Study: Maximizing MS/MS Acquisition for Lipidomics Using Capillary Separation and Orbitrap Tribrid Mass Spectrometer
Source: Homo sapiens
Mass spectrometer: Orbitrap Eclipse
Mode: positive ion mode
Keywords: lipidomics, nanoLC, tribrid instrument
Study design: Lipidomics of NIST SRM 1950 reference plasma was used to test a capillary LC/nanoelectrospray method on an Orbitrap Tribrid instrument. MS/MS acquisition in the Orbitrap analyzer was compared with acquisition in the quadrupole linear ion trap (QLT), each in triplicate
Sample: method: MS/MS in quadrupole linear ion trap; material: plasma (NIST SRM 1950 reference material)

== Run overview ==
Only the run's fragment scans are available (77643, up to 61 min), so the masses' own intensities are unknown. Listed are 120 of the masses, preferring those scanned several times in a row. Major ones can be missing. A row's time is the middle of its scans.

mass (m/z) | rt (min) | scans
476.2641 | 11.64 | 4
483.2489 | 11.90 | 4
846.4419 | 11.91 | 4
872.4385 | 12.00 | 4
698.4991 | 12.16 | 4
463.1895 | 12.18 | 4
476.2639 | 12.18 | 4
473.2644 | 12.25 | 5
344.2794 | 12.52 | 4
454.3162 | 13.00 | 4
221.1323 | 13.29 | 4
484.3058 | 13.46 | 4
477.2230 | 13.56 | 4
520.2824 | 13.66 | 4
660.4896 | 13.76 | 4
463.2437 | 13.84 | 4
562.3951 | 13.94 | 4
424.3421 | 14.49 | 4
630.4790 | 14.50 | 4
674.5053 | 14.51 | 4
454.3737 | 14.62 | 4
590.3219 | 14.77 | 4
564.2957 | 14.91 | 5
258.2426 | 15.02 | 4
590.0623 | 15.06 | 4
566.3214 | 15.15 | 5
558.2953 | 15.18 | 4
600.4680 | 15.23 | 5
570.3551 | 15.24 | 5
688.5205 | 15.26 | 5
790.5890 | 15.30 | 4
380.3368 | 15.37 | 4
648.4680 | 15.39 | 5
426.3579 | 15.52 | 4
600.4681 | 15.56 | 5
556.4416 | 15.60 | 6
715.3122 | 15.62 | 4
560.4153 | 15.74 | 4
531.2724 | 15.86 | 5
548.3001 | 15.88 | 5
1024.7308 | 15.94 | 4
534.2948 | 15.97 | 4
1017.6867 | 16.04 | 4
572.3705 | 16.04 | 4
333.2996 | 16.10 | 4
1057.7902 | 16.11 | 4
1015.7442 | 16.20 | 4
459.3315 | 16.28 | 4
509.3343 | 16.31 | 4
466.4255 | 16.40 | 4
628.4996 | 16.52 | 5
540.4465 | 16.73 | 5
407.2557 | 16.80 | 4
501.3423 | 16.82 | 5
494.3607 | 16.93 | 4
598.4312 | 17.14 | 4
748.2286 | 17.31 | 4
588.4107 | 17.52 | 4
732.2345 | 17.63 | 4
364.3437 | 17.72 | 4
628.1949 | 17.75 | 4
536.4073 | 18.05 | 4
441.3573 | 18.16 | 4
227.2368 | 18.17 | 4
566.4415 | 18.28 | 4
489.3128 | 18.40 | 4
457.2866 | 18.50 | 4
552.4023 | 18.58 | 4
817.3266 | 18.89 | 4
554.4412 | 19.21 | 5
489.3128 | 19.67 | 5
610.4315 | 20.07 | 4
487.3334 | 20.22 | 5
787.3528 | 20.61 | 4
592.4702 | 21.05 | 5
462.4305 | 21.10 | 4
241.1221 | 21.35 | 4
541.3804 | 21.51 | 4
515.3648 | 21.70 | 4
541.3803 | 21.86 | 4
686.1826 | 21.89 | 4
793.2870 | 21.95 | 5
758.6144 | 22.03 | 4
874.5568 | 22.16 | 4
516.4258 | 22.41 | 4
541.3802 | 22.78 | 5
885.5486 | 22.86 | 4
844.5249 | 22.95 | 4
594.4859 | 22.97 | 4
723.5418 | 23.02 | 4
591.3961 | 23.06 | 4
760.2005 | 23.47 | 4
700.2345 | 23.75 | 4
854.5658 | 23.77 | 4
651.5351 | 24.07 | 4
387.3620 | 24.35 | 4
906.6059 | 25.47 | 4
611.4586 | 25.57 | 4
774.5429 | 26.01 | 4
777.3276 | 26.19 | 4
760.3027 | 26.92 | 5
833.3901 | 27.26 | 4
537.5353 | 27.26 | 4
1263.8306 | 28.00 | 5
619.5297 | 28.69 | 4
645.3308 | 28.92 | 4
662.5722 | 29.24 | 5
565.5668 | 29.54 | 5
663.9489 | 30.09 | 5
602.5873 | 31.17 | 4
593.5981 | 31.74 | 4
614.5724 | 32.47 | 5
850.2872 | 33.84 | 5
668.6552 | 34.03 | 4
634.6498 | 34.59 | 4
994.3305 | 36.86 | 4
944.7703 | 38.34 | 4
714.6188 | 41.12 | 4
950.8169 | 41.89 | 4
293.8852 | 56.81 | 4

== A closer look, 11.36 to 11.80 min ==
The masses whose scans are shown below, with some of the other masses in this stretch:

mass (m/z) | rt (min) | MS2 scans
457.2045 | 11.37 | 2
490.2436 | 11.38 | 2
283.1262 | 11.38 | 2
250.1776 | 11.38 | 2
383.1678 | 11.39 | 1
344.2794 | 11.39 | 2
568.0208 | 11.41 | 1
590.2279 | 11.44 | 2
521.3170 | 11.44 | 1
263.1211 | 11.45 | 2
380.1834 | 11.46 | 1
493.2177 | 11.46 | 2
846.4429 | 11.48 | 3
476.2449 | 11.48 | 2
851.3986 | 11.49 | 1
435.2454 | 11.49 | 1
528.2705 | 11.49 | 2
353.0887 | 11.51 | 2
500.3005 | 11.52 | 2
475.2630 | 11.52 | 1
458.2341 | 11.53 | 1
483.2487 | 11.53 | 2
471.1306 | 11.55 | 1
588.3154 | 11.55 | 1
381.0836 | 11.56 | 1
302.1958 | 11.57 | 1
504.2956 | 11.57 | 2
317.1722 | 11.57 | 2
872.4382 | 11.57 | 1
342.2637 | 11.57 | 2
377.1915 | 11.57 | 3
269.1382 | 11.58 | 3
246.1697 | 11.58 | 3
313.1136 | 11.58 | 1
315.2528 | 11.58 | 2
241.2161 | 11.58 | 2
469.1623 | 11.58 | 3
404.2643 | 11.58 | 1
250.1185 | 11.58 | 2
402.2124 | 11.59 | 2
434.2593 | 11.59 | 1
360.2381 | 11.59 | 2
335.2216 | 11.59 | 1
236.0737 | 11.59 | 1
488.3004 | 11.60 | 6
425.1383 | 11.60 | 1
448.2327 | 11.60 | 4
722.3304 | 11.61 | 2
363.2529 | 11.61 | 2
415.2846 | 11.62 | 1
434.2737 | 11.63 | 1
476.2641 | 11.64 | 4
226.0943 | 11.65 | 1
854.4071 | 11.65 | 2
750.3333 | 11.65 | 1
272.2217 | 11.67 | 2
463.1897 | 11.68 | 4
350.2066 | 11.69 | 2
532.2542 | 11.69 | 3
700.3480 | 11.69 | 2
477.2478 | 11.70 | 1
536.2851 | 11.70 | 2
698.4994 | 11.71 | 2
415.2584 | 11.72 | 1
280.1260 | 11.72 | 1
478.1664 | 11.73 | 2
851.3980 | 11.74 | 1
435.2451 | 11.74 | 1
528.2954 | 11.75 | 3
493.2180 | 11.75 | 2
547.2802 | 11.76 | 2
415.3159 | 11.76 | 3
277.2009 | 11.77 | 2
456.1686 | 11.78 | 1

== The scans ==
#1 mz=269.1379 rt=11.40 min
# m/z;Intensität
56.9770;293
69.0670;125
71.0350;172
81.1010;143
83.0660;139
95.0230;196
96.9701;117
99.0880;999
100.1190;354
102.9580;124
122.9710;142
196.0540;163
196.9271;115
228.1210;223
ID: Formula: undetermined. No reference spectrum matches.

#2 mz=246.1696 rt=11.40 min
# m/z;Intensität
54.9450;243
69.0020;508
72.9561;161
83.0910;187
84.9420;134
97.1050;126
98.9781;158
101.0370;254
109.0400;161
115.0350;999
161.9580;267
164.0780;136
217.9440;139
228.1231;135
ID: Tentative composition C12H24NO4+. Much of the strong signal is not assigned to this ion.

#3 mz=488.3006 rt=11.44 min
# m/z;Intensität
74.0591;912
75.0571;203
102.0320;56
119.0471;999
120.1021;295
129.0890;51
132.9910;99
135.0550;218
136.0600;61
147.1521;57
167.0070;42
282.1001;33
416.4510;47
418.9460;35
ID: Tentative composition C28H42NO6+. A better scan would help confirm this. Much of the strong signal is not assigned to this ion.

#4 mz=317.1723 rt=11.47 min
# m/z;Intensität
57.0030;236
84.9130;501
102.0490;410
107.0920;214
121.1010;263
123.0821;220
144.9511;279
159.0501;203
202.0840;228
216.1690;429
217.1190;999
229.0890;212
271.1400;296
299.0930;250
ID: Formula: undetermined. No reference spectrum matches.

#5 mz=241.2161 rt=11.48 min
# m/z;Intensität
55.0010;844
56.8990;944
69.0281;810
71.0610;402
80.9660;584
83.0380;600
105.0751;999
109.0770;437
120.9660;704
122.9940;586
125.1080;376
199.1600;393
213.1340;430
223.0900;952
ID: Tentative composition C15H29O2+. Much of the strong signal is not assigned to this ion.

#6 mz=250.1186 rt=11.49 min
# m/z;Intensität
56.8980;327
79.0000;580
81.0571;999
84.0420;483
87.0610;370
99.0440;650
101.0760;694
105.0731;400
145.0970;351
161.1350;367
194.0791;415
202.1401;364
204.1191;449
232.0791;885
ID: Tentative composition C12H16N3O3+.

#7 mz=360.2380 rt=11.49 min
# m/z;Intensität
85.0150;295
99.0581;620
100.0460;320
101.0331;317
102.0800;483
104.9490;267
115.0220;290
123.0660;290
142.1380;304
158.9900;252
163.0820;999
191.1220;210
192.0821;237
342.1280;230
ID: Formula: undetermined. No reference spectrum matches.

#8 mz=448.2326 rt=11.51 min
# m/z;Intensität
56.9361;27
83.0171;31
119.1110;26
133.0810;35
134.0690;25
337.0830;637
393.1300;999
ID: Tentative composition C24H34NO7+. A better scan would help confirm this. Much of the strong signal is not assigned to this ion.

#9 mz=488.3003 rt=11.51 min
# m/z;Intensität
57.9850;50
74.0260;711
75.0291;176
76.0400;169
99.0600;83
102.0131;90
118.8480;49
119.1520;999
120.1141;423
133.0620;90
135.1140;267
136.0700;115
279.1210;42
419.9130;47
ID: Tentative composition C28H42NO6+. A better scan would help confirm this. Much of the strong signal is not assigned to this ion.

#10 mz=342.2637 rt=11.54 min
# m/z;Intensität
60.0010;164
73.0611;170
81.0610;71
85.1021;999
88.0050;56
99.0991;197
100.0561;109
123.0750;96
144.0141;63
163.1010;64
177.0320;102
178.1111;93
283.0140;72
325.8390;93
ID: The ion is C19H36NO4+. A better scan would help confirm this.

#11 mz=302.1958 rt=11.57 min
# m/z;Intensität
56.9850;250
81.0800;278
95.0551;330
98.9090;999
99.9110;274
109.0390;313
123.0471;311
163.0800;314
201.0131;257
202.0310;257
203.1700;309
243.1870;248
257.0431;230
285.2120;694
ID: Formula: undetermined. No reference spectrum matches.

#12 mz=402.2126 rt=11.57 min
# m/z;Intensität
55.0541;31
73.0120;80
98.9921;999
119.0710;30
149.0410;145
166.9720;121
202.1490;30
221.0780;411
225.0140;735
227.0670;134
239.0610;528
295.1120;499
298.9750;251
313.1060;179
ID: Reads as siloxane background ion. A better scan would help confirm this. Estimated probability 0.93.

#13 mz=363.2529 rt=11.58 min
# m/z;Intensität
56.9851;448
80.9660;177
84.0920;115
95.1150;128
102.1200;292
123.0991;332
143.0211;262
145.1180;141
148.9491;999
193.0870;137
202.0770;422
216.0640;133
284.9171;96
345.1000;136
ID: Tentative composition C22H35O4+. Much of the strong signal is not assigned to this ion.

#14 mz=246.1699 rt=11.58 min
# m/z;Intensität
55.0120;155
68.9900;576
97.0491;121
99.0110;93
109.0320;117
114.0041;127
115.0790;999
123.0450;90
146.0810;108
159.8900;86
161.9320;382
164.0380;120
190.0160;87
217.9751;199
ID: Tentative composition C12H24NO4+. Much of the strong signal is not assigned to this ion.

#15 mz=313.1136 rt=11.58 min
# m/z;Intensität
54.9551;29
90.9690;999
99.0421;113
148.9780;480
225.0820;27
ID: Ranked ion formulas (unconfirmed): C15H22ClN2OS+, score 0.17. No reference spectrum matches.

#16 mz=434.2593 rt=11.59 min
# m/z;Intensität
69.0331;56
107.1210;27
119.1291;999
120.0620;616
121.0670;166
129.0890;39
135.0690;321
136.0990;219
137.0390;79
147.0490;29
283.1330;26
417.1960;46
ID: Formula: undetermined. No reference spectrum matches.

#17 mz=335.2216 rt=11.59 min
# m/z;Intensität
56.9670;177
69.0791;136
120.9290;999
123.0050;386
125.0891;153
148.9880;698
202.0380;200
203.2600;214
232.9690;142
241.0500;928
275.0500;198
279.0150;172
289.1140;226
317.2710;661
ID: Tentative composition C20H31O4+.

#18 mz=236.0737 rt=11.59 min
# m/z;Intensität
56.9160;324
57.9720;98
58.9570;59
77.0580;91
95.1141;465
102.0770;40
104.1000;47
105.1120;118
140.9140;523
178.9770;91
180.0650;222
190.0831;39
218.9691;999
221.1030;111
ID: The ion is C12H14NO2S+. A better scan would help confirm this. Much of the strong signal is not assigned to this ion.

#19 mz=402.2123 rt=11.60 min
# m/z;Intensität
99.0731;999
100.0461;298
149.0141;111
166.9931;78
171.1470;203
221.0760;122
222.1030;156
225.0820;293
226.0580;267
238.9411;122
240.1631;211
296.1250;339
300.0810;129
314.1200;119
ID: Reads as siloxane background ion. A better scan would help confirm this. Estimated probability 0.93.

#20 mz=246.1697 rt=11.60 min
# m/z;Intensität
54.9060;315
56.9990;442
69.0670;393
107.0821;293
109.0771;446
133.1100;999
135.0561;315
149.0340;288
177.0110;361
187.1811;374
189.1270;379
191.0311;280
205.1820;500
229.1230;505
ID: Tentative composition C12H24NO4+. Much of the strong signal is not assigned to this ion.

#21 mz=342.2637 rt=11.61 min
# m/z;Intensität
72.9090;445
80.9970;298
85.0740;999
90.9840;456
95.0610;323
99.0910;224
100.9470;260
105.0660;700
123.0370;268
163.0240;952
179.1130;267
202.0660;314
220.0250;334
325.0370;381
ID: Tentative composition C19H36NO4+. Much of the strong signal is not assigned to this ion.

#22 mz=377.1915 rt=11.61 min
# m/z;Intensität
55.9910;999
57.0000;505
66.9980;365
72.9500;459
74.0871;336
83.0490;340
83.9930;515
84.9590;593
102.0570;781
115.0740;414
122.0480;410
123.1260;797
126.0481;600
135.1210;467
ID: Formula: undetermined. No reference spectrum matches.

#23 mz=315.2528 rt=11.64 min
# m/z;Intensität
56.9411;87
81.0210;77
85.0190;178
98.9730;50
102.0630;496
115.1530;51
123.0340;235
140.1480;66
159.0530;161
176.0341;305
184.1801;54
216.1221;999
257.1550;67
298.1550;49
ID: Tentative composition C18H35O4+. A better scan would help confirm this. Much of the strong signal is not assigned to this ion.

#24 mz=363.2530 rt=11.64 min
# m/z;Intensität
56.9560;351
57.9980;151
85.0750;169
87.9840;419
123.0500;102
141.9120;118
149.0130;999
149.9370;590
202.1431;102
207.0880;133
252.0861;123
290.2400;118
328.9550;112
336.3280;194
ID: Tentative composition C22H35O4+. Much of the strong signal is not assigned to this ion.

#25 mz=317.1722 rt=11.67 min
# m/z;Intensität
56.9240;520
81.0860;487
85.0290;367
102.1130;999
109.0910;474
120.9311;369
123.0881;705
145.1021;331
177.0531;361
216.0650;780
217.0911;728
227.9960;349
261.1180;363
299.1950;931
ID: Tentative composition C17H26NaO4+. Another ion of the same compound would help confirm this. Much of the strong signal is not assigned to this ion.

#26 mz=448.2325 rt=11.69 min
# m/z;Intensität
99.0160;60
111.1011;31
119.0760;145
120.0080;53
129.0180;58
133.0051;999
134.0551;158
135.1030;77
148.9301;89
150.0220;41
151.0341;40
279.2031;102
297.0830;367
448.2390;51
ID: Tentative composition C24H34NO7+. A better scan would help confirm this. Much of the strong signal is not assigned to this ion.

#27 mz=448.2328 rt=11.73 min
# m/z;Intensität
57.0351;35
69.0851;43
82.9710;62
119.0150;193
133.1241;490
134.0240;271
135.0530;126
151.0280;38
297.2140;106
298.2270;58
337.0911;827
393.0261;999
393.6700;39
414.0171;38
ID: Tentative composition C24H34NO7+. A better scan would help confirm this. Much of the strong signal is not assigned to this ion.

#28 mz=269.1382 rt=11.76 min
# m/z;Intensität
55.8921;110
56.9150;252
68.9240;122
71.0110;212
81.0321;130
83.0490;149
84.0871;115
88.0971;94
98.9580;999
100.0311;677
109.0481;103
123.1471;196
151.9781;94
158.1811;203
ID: Formula: undetermined. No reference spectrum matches.

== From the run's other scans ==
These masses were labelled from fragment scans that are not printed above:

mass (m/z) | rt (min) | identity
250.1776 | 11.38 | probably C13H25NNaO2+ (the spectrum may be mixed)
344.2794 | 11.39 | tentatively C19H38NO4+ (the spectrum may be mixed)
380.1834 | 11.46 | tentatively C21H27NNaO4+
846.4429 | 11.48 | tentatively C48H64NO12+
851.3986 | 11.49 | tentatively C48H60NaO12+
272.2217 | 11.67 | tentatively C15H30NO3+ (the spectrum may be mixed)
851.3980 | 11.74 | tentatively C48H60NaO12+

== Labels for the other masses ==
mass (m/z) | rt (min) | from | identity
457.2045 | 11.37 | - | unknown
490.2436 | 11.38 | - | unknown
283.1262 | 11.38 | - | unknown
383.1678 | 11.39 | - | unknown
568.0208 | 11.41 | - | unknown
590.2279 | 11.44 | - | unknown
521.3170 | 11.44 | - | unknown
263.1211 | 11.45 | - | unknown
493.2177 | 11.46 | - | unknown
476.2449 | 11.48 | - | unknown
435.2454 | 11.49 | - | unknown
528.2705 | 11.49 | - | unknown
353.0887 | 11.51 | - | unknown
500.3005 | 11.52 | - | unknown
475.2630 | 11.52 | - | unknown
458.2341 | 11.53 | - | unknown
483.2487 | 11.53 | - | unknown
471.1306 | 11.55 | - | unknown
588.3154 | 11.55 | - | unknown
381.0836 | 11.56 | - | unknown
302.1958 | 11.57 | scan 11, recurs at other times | unknown (perhaps background, or a peak's tail)
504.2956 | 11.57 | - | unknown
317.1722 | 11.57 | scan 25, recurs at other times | tentatively C17H26NaO4+ (the spectrum may be mixed) (perhaps background, or a peak's tail)
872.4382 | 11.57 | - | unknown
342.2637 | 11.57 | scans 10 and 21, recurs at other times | probably C19H36NO4+ (perhaps background, or a peak's tail)
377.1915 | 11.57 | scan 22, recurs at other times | unknown (perhaps background, or a peak's tail)
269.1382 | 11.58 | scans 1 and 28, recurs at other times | unknown (perhaps background, or a peak's tail)
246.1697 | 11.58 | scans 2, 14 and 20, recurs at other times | tentatively C12H24NO4+ (the spectrum may be mixed) (perhaps background, or a peak's tail)
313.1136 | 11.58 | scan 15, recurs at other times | unknown (perhaps background, or a peak's tail)
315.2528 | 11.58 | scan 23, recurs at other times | tentatively C18H35O4+ (the spectrum may be mixed) (perhaps background, or a peak's tail)
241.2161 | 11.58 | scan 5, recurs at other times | tentatively C15H29O2+ (the spectrum may be mixed) (perhaps background, or a peak's tail)
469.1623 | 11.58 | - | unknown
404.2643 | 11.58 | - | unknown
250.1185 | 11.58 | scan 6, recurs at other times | tentatively C12H16N3O3+ (perhaps background, or a peak's tail)
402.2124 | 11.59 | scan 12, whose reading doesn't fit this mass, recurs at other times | unknown (perhaps background, or a peak's tail)
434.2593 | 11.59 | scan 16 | unknown
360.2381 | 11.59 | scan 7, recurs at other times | unknown (perhaps background, or a peak's tail)
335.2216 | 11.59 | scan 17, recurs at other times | tentatively C20H31O4+ (perhaps background, or a peak's tail)
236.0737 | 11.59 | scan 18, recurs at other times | probably C12H14NO2S+ (the spectrum may be mixed) (perhaps background, or a peak's tail)
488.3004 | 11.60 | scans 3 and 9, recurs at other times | tentatively C28H42NO6+ (the spectrum may be mixed) (perhaps background, or a peak's tail)
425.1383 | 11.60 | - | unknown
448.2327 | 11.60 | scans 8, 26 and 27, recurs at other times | tentatively C24H34NO7+ (the spectrum may be mixed) (perhaps background, or a peak's tail)
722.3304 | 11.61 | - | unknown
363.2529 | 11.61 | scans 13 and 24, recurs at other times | tentatively C22H35O4+ (the spectrum may be mixed) (perhaps background, or a peak's tail)
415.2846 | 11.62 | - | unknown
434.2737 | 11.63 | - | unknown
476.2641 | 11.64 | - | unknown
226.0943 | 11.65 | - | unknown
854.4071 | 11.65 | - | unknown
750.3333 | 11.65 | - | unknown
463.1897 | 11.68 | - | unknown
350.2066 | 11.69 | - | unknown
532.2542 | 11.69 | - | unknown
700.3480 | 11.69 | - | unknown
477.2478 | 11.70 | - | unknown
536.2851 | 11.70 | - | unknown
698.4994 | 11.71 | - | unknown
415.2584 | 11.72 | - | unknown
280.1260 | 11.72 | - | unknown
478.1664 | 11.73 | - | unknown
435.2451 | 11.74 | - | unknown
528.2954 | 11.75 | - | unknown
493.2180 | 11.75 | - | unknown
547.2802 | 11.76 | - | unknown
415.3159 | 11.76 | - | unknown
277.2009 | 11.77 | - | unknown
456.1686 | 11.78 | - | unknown